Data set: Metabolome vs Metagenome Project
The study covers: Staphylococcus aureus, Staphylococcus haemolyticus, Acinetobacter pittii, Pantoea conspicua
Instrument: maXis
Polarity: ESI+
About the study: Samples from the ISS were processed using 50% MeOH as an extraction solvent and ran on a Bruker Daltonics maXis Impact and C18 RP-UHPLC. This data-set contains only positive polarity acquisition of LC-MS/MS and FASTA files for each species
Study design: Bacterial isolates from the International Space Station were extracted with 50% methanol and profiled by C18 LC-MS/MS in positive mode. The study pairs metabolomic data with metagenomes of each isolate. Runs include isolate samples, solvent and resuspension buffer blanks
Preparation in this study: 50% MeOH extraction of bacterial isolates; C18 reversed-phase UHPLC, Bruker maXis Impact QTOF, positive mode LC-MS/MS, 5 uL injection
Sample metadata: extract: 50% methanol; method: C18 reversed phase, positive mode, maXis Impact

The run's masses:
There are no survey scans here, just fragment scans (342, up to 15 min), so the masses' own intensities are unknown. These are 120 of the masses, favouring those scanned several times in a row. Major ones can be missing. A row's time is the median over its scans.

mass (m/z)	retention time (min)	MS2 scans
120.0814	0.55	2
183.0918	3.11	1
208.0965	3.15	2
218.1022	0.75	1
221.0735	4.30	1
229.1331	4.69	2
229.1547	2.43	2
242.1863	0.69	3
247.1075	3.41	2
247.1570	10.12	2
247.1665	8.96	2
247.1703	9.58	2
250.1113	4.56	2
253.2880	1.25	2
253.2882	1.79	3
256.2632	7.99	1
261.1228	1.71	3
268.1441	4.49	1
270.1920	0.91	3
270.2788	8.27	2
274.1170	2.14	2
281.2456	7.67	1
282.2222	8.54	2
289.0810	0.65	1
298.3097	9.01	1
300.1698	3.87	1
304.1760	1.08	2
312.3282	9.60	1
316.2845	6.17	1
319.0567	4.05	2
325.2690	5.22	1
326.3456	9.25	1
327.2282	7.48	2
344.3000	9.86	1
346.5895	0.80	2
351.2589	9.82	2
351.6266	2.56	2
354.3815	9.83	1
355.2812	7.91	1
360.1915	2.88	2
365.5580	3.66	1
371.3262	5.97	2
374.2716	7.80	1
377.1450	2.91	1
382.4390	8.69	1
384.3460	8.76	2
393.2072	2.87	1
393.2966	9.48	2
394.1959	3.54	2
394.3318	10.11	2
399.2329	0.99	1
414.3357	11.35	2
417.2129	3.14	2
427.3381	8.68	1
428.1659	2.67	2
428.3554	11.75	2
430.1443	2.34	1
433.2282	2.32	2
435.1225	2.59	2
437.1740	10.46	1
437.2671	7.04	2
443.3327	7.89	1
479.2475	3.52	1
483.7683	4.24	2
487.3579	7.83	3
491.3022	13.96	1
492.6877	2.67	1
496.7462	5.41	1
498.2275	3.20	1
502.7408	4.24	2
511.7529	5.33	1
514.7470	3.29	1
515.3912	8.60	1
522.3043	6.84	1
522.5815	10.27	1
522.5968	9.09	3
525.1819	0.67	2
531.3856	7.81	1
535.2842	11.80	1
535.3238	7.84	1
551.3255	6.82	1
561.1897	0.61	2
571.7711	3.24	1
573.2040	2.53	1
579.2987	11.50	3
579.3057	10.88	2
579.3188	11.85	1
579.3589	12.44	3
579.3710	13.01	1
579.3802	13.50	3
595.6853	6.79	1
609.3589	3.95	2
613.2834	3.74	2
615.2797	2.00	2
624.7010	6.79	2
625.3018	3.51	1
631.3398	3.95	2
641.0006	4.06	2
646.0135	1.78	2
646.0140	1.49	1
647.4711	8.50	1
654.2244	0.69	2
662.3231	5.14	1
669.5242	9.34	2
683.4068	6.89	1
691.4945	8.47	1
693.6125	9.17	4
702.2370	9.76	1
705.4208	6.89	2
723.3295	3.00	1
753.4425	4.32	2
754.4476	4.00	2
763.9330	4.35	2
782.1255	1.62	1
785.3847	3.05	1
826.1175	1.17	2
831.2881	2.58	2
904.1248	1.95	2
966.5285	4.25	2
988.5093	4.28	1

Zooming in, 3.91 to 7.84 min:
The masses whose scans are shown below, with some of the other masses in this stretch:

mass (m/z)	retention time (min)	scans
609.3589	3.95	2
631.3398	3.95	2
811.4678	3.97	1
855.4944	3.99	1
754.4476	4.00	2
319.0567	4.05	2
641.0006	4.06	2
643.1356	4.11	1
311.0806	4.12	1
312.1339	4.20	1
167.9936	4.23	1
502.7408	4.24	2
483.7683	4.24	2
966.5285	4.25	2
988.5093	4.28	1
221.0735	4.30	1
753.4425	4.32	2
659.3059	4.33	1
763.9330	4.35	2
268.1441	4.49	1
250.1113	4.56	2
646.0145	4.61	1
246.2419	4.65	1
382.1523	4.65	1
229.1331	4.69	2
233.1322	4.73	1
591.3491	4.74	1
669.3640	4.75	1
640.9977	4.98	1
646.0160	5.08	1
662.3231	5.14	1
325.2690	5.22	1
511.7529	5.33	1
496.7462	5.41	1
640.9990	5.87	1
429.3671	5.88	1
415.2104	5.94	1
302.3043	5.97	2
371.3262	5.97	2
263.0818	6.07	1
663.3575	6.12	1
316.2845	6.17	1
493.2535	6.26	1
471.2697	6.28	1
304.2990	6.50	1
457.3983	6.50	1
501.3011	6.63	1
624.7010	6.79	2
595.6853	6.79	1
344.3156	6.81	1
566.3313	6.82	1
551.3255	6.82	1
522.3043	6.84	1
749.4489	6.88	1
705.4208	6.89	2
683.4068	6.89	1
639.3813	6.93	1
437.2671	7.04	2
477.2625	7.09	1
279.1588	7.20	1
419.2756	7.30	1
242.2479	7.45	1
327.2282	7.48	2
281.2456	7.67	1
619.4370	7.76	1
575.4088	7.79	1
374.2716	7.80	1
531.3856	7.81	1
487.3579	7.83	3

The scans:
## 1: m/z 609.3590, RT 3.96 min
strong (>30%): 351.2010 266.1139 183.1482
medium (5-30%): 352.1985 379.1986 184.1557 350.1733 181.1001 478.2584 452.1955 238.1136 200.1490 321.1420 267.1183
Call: Likely formula C29H48N6O8 ([M+H]+, ion C29H49N6O8+). This scan alone may not settle the call.
Fragment ions: 181.1001 C14H13+ | 183.1482 C10H19N2O+ | 184.1557 C8H18N5+ | 238.1136 C6H16N5O5+ | 266.1139 C12H16N3O4+ | 350.1733 C19H26O6+• | 352.1985 C16H26N5O4+

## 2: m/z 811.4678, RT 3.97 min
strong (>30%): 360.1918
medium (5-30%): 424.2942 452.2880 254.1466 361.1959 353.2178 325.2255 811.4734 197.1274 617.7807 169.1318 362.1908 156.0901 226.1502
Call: Ion formula probably C41H63N8O9+. This scan alone may not settle the call.
Fragment ions: 197.1274 C10H17N2O2+ | 226.1502 C6H20N5O4+ | 254.1466 C7H20N5O5+ | 424.2942 C26H38N3O2+ | 811.4734 C41H63N8O9+ (precursor)

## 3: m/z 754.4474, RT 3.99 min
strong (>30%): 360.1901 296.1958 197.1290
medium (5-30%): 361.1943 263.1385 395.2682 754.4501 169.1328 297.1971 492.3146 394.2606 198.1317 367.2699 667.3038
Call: Likely formula C39H59N7O8 ([M+H]+, ion C39H60N7O8+).
Possible structures for C39H59N7O8 [M+H]+ (probability): CC(C)C(N)C(=O)N1CCCC1C(=O)NC(C(=O)NC(C(=O)N1CCCC1C(=O)N1CCCC1C(=O)NC(Cc1ccccc1)C(=O)O)C(C)C)C(C)C (in silico) (0.12) | not listed (0.88)
Fragment ions: 169.1328 C9H17N2O+ | 197.1290 C10H17N2O2+ | 263.1385 C14H19N2O3+ | 296.1958 C15H26N3O3+ | 395.2682 C25H35N2O2+ | 754.4501 C39H60N7O8+ (precursor)

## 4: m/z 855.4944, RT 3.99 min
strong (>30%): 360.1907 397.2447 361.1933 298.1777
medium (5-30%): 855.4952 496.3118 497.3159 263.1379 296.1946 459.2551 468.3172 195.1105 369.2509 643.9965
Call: Ion formula probably C43H67N8O10+. Another ion of the same compound would help confirm this.
Fragment ions: 263.1379 C14H19N2O3+ | 298.1777 C15H20N7+ | 855.4952 C43H67N8O10+ (precursor)

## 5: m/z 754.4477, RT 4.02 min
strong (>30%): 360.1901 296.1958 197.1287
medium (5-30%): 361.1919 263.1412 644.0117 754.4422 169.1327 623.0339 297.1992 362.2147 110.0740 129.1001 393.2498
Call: Likely formula C39H59N7O8 ([M+H]+, ion C39H60N7O8+). This scan alone may not settle the call.
Possible structures for C39H59N7O8 [M+H]+ (probability): CC(C)C(N)C(=O)N1CCCC1C(=O)NC(C(=O)NC(C(=O)N1CCCC1C(=O)N1CCCC1C(=O)NC(Cc1ccccc1)C(=O)O)C(C)C)C(C)C (in silico) (0.10) | not listed (0.90)
Fragment ions: 169.1327 C9H17N2O+ | 197.1287 C10H17N2O2+ | 296.1958 C15H26N3O3+ | 360.1901 C19H26N3O4+ | 754.4422 C39H60N7O8+ (precursor)

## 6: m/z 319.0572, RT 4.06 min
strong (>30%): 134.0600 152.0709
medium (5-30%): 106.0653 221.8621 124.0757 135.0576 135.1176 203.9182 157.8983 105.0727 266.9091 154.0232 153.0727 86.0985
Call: Tentative formulas, best first: C15H15N2O2S2+ 0.31. By mass alone: 135.1176 C10H15+, 106.0653 C7H8N+.

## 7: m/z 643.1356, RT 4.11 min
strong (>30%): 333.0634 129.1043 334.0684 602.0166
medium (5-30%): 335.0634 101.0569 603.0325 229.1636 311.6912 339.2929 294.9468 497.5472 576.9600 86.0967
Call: Ion formula C24H28N8NaO8S2+; adduct and structure open. Another ion of the same compound would help confirm this.

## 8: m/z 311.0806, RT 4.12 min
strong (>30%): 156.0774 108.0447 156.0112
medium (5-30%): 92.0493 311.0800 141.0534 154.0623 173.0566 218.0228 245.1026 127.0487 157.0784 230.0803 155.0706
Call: [M+H]+ of C12H14N4O4S, probably Sulfadimethoxine, COc1cc(NS(=O)(=O)c2ccc(N)cc2)nc(OC)n1.
Possible structures for C12H14N4O4S [M+H]+ (probability): Sulfadimethoxine, COc1cc(NS(=O)(=O)c2ccc(N)cc2)nc(OC)n1 (0.77) | sulphamoprine, COc1cc(OC)nc(NS(=O)(=O)c2ccc(N)cc2)n1 (0.09) | Sulfadoxine, COc1ncnc(NS(=O)(=O)c2ccc(N)cc2)c1OC (0.05) | not listed (0.09)
Fragment ions: 92.0493 C6H6N+ (*c1ccc(N)cc1) | 108.0447 C6H6NO+ | 141.0534 C5H7N3O2+• | 154.0623 C8H10O3+• | 155.0706 C8H11O3+ | 156.0112 C6H6NO2S+ (*S(=O)(=O)c1ccc(N)cc1) | 156.0774 C6H10N3O2+ (*Nc1cc(OC)nc(OC)n1) | 218.0228 C6H8N3O4S+ (*S(=O)(=O)Nc1cc(OC)nc(OC)n1) | 245.1026 C12H13N4O2+ | 311.0800 C12H15N4O4S+ (precursor)

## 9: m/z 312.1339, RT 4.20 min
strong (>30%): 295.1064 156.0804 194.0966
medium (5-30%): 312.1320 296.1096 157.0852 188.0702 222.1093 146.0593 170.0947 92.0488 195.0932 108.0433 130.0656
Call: Likely formula C17H17N3O3 ([M+H]+, ion C17H18N3O3+).
Fragment ions: 92.0488 C6H6N+ | 108.0433 C6H6NO+ | 130.0656 C9H8N+ | 146.0593 C9H8NO+ | 156.0804 C11H10N+ | 188.0702 C11H10NO2+ | 194.0966 C14H12N+ | 295.1064 C17H15N2O3+ | 312.1320 C17H18N3O3+ (precursor)

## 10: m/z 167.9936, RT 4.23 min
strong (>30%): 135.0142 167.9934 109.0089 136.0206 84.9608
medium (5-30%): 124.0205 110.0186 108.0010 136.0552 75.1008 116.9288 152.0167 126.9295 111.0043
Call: Tentatively 2-Mercaptobenzothiazole, Sc1nc2ccccc2s1 (C7H5NS2, [M+H]+). The call may need more than this one scan.
Possible structures for C7H5NS2 [M+H]+ (probability): 2-Mercaptobenzothiazole, Sc1nc2ccccc2s1 (0.63) | not listed (0.37)
Fragment ions: 110.0186 C6H6S+• | 124.0205 C6H6NS+ | 135.0142 C7H5NS+• | 136.0206 C7H6NS+ | 167.9934 C7H6NS2+ (precursor)

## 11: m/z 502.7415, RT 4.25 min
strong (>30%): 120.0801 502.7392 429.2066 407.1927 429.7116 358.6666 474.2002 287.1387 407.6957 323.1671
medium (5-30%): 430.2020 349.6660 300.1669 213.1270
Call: By mass alone: 120.0801 C8H10N+. Possible markers: 120.0801 (phenylalanine immonium).

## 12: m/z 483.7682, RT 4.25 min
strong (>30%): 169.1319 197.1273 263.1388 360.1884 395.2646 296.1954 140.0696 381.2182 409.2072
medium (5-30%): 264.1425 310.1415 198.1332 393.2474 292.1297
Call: Unassigned.

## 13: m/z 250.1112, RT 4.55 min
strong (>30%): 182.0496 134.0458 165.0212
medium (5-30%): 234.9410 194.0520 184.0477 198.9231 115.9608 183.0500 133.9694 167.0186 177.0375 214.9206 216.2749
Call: Likely formula C11H15N5S ([M+H]+, ion C11H16N5S+). Likely class: Imidazopyrimidines. This scan alone may not settle the call.
Possible structures for C11H15N5S [M+H]+ (probability): N-(3-methylbut-2-enyl)-2-methylsulfanyl-7H-purin-6-amine, CSc1nc(NCC=C(C)C)c2[nH]cnc2n1 (0.28) | not listed (0.72)
Fragment ions: 134.0458 C5H4N5+ | 182.0496 C6H8N5S+

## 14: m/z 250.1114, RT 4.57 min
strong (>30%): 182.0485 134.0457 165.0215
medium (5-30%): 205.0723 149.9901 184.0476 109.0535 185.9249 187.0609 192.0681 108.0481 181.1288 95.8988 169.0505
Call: Ion formula probably C11H16N5S+.
Possible structures for C11H15N5S [M+H]+ (probability): N-(3-methylbut-2-enyl)-2-methylsulfanyl-7H-purin-6-amine, CSc1nc(NCC=C(C)C)c2[nH]cnc2n1 (0.33) | not listed (0.67)
Fragment ions: 134.0457 C5H4N5+ | 182.0485 C6H8N5S+

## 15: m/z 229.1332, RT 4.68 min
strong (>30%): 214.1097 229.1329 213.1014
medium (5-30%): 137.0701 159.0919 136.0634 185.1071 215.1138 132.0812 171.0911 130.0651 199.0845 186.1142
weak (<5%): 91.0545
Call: [M+H]+ of C14H16N2O, probably Aureusimine B, CC(C)c1ncc(Cc2ccccc2)[nH]c1=O.
Possible structures for C14H16N2O [M+H]+ (probability): Aureusimine B, CC(C)c1ncc(Cc2ccccc2)[nH]c1=O (0.71) | not listed (0.29)
Fragment ions: 91.0545 C7H7+ benzyl/tropylium | 130.0651 C9H8N+ | 132.0812 C9H10N+ | 136.0634 C7H8N2O+• | 137.0701 C7H9N2O+ (*c1cnc(C(C)C)c(=O)[nH]1) | 159.0919 C10H11N2+ | 171.0911 C11H11N2+ | 185.1071 C12H13N2+ | 213.1014 C13H13N2O+ | 214.1097 C13H14N2O+• | 229.1329 C14H17N2O+ (precursor)

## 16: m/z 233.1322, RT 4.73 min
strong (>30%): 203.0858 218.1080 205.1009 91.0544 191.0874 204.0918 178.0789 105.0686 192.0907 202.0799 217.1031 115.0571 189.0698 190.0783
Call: Ion formula probably C18H17+. The call may need more than this one scan.

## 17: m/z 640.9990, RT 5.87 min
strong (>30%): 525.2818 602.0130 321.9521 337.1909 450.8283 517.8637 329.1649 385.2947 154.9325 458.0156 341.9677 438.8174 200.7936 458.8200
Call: Reads as inorganic or metal-containing ion.

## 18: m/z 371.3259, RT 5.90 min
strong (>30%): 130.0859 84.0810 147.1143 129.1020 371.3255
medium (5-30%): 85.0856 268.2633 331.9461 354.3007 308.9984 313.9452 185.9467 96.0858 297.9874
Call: Ion formula C21H43N2O3+; adduct and structure open.
Fragment ions: 84.0810 C5H10N+ | 129.1020 C6H13N2O+ | 130.0859 C6H12NO2+ | 268.2633 C17H34NO+ | 354.3007 C21H40NO3+ | 371.3255 C21H43N2O3+ (precursor)

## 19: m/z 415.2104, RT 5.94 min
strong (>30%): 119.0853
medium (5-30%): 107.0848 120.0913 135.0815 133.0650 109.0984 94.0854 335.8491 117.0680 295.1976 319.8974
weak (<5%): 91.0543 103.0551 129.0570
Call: Ion formula probably C22H32NaO6+.
Fragment ions: 91.0543 C7H7+ | 107.0848 C8H11+ | 119.0853 C9H11+ | 133.0650 C9H9O+

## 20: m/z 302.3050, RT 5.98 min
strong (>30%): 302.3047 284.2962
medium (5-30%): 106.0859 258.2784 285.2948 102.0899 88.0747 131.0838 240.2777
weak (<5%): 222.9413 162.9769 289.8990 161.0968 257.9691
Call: Ion formula probably C18H40NO2+.

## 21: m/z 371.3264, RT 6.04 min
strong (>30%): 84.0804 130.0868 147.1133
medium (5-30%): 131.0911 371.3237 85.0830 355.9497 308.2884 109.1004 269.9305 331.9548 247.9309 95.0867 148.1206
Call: Ion formula C21H43N2O3+; adduct and structure open.
Fragment ions: 84.0804 C5H10N+ | 109.1004 C8H13+ | 130.0868 C6H12NO2+ | 147.1133 C6H15N2O2+ | 371.3237 C21H43N2O3+ (precursor)

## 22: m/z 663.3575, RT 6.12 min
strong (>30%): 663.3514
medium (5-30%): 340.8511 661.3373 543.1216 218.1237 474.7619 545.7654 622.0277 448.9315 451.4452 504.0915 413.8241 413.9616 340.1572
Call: Ion formula C30H56NaO14+; adduct and structure open. Another ion of the same compound would help confirm this.

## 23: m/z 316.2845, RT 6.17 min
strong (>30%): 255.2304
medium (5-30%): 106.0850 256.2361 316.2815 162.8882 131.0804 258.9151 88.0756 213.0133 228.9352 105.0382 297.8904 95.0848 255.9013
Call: Ion formula C18H38NO3+; adduct and structure open.
Fragment ions: 88.0756 C4H10NO+ | 95.0848 C7H11+ | 255.2304 C16H31O2+ | 316.2815 C18H38NO3+ (precursor)

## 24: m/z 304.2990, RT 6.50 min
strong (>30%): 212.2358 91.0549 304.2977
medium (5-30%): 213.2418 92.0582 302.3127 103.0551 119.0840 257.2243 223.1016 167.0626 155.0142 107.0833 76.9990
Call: [M]+ of C21H38N; a weak lead is Benzododecinium, CCCCCCCCCCCC[N+](C)(C)Cc1ccccc1 or something close to it.
Fragment ions: 91.0549 C7H7+ | 103.0551 C8H7+ | 212.2358 C14H30N+ | 304.2977 C21H38N+ (precursor)

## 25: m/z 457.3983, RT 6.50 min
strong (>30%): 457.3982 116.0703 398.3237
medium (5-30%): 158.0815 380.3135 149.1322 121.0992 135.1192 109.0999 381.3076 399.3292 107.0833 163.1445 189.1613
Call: Tentative formulas, best first: C26H53N2O4+ 0.14. Losses from the precursor: C3H9N to 398.3237. By mass alone: 158.0815 C7H12NO3+, 149.1322 C11H17+, 116.0703 C5H10NO2+.

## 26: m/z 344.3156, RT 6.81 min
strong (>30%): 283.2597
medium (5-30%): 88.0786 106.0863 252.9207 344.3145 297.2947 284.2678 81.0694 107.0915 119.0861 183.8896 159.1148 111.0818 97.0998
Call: Likely formula C20H41NO3 ([M+H]+, ion C20H42NO3+). Some main peaks are unassigned, so the spectrum may be mixed.

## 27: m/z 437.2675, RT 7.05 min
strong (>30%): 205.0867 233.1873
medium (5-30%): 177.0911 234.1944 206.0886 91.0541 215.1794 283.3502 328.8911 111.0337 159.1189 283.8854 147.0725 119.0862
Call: Ion formula probably C28H37O4+. This scan alone may not settle the call.
Fragment ions: 91.0541 C7H7+ | 119.0862 C9H11+ | 177.0911 C11H13O2+ | 205.0867 C12H13O3+ | 215.1794 C16H23+

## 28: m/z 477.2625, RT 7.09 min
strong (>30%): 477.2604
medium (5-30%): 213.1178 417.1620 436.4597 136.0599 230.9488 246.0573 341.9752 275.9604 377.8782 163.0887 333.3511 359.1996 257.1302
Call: Ion formula probably C28H38NaO5+. Another ion of the same compound would help confirm this. Some main peaks are unassigned, so the spectrum may be mixed.

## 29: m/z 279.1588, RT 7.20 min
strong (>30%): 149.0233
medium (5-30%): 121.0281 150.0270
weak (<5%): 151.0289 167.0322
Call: Likely formula C16H22O4 ([M+H]+, ion C16H23O4+).
Possible structures for C16H22O4 [M+H]+ (probability): Octyl hydrogen phthalate, CCCCCCCCOC(=O)c1ccccc1C(=O)O (0.23) | Diisobutyl phthalate, CC(C)COC(=O)c1ccccc1C(=O)OCC(C)C (0.09) | Dibutyl phthalate, CCCCOC(=O)c1ccccc1C(=O)OCCCC (0.07) | Butyl isobutyl phthalate, CCCCOC(=O)c1ccccc1C(=O)OCC(C)C (0.03) | not listed (0.58)
Fragment ions: 121.0281 C7H5O2+ | 149.0233 C8H5O3+

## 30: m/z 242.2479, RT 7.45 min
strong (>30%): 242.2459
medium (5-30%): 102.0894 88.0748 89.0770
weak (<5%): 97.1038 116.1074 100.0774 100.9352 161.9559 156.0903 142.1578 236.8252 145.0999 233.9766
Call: Ion formula probably C15H32NO+.

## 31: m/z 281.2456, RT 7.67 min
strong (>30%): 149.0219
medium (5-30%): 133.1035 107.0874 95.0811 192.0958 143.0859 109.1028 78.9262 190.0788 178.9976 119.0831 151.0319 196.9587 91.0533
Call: Not annotated.

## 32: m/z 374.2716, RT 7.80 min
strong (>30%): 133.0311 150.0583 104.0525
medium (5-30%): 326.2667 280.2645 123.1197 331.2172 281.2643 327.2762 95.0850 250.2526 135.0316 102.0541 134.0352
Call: Likely formula C20H39NO3S ([M+H]+, ion C20H40NO3S+). Likely class: Carboxylic acids and derivatives.
Fragment ions: 95.0850 C7H11+ | 102.0541 C4H8NO2+ | 104.0525 C4H10NS+ | 133.0311 C5H9O2S+ | 150.0583 C5H12NO2S+ | 250.2526 C17H32N+ | 280.2645 C18H34NO+ | 326.2667 C19H36NO3+

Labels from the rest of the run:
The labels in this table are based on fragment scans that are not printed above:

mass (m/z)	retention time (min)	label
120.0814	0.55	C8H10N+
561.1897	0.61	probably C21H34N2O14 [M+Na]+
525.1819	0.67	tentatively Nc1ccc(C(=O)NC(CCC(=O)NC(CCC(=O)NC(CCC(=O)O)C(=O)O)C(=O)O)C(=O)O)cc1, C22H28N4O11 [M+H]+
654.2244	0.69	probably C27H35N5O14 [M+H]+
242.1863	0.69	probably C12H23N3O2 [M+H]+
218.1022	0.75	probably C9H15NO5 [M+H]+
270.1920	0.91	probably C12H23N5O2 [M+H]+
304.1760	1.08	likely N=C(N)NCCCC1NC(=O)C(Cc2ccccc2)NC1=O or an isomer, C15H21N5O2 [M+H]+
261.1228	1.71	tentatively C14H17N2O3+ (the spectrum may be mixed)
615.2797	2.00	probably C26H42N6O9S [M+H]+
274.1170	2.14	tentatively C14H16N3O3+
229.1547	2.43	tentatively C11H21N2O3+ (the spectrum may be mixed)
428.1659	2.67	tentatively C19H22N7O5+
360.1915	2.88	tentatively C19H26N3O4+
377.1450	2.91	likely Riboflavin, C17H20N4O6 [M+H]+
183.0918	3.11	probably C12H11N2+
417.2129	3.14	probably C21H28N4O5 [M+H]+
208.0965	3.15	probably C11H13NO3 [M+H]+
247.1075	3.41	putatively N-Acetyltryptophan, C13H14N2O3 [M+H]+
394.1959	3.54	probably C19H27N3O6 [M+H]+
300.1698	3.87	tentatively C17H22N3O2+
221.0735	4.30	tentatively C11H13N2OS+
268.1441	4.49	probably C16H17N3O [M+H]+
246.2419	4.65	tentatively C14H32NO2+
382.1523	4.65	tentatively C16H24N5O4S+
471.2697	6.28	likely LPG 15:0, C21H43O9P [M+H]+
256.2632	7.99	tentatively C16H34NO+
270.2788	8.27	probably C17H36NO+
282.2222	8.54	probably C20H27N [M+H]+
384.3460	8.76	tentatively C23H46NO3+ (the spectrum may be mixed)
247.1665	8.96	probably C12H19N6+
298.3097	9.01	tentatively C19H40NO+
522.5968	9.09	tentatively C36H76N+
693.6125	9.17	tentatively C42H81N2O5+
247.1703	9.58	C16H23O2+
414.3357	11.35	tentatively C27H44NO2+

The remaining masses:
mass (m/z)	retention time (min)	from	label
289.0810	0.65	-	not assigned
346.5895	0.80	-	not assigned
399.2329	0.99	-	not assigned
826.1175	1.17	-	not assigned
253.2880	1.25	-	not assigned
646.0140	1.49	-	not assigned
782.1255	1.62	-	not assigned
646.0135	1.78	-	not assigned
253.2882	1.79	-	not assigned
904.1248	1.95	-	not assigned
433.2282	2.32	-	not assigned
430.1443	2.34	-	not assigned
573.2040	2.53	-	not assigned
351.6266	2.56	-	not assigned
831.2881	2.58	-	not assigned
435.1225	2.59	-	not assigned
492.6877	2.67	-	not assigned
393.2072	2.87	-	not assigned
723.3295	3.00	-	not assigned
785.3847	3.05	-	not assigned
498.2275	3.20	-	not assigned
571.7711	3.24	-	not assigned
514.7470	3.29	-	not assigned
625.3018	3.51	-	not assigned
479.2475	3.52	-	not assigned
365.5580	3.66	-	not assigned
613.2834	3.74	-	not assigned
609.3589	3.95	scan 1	probably C29H48N6O8 [M+H]+
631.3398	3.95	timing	probably [M+Na]+ of the molecule that gives 609.3589 (C29H48N6O8)
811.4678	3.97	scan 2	tentatively C41H63N8O9+
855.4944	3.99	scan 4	tentatively C43H67N8O10+
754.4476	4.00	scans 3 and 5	probably C39H59N7O8 [M+H]+
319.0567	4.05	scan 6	not assigned
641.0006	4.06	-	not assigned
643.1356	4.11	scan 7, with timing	probably [2M+Na]+ of the molecule that gives 311.0806 (likely Sulfadimethoxine), often an added standard
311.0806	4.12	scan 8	likely Sulfadimethoxine, C12H14N4O4S [M+H]+, often an added standard
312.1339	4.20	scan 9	probably C17H17N3O3 [M+H]+
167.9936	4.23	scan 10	tentatively 2-Mercaptobenzothiazole, C7H5NS2 [M+H]+, usually a lab contaminant
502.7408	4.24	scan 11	not assigned
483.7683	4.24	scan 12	not assigned
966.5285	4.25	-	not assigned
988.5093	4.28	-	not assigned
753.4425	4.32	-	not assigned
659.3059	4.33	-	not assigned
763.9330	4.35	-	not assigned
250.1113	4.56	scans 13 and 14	probably C11H15N5S [M+H]+
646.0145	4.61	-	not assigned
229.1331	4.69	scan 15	likely Aureusimine B, C14H16N2O [M+H]+
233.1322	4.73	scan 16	tentatively C18H17+
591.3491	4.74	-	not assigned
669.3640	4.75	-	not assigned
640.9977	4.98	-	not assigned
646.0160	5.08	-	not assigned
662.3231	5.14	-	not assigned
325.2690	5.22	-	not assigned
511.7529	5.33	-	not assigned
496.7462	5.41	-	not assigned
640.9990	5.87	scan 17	probably an inorganic or metal-containing ion
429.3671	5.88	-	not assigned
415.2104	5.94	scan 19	tentatively C22H32NaO6+
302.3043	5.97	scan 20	tentatively C18H40NO2+
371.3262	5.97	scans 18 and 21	C21H43N2O3+
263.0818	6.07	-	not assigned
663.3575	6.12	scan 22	probably C30H56NaO14+
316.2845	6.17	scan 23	C18H38NO3+
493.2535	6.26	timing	probably [M+Na]+ of the molecule that gives 471.2697 (likely LPG 15:0)
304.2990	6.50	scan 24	tentatively Benzododecinium or an isomer, C21H38N [M]+, usually a lab contaminant
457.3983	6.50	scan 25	not assigned
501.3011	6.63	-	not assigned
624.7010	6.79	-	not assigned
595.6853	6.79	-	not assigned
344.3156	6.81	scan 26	probably C20H41NO3 [M+H]+ (the spectrum may be mixed)
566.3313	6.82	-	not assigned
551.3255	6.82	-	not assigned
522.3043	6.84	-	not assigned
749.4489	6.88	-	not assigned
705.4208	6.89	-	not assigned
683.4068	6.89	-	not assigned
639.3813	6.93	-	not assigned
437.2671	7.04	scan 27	tentatively C28H37O4+
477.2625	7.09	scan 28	tentatively C28H38NaO5+ (the spectrum may be mixed)
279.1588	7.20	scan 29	probably C16H22O4 [M+H]+
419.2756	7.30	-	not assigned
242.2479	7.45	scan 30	tentatively C15H32NO+
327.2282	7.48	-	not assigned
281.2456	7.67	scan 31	not assigned
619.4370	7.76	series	probably an ethoxylated polymer, in a series with steps of C2H4O
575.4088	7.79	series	probably an ethoxylated polymer, in a series with steps of C2H4O
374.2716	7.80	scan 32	probably C20H39NO3S [M+H]+
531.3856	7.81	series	probably an ethoxylated polymer, in a series with steps of C2H4O
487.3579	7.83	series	probably an ethoxylated polymer, in a series with steps of C2H4O
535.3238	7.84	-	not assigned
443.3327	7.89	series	probably an ethoxylated polymer, in a series with steps of C2H4O
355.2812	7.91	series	probably an ethoxylated polymer, in a series with steps of C2H4O
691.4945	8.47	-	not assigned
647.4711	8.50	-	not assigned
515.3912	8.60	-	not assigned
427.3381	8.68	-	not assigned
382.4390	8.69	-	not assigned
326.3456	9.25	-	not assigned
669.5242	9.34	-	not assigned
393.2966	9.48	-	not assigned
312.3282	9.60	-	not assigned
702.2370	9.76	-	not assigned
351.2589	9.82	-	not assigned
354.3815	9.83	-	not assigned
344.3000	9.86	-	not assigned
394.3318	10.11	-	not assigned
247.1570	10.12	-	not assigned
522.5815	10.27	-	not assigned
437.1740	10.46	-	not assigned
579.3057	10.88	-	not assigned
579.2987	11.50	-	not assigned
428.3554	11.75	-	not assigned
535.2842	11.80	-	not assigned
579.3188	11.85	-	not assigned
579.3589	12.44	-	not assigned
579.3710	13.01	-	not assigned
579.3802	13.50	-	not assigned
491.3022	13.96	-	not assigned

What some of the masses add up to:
- At 3.95 min, 2 masses probably come from one molecule, C29H48N6O8: 609.3589 [M+H]+ and 631.3398 [M+Na]+.
- At 4.12 min, 2 masses probably come from one molecule, likely Sulfadimethoxine (C12H14N4O4S), often an added standard: 311.0806 [M+H]+ and 643.1356 [2M+Na]+.
- At 6.28 min, 2 masses probably come from one molecule, likely LPG 15:0 (C21H43O9P): 471.2697 [M+H]+ and 493.2535 [M+Na]+.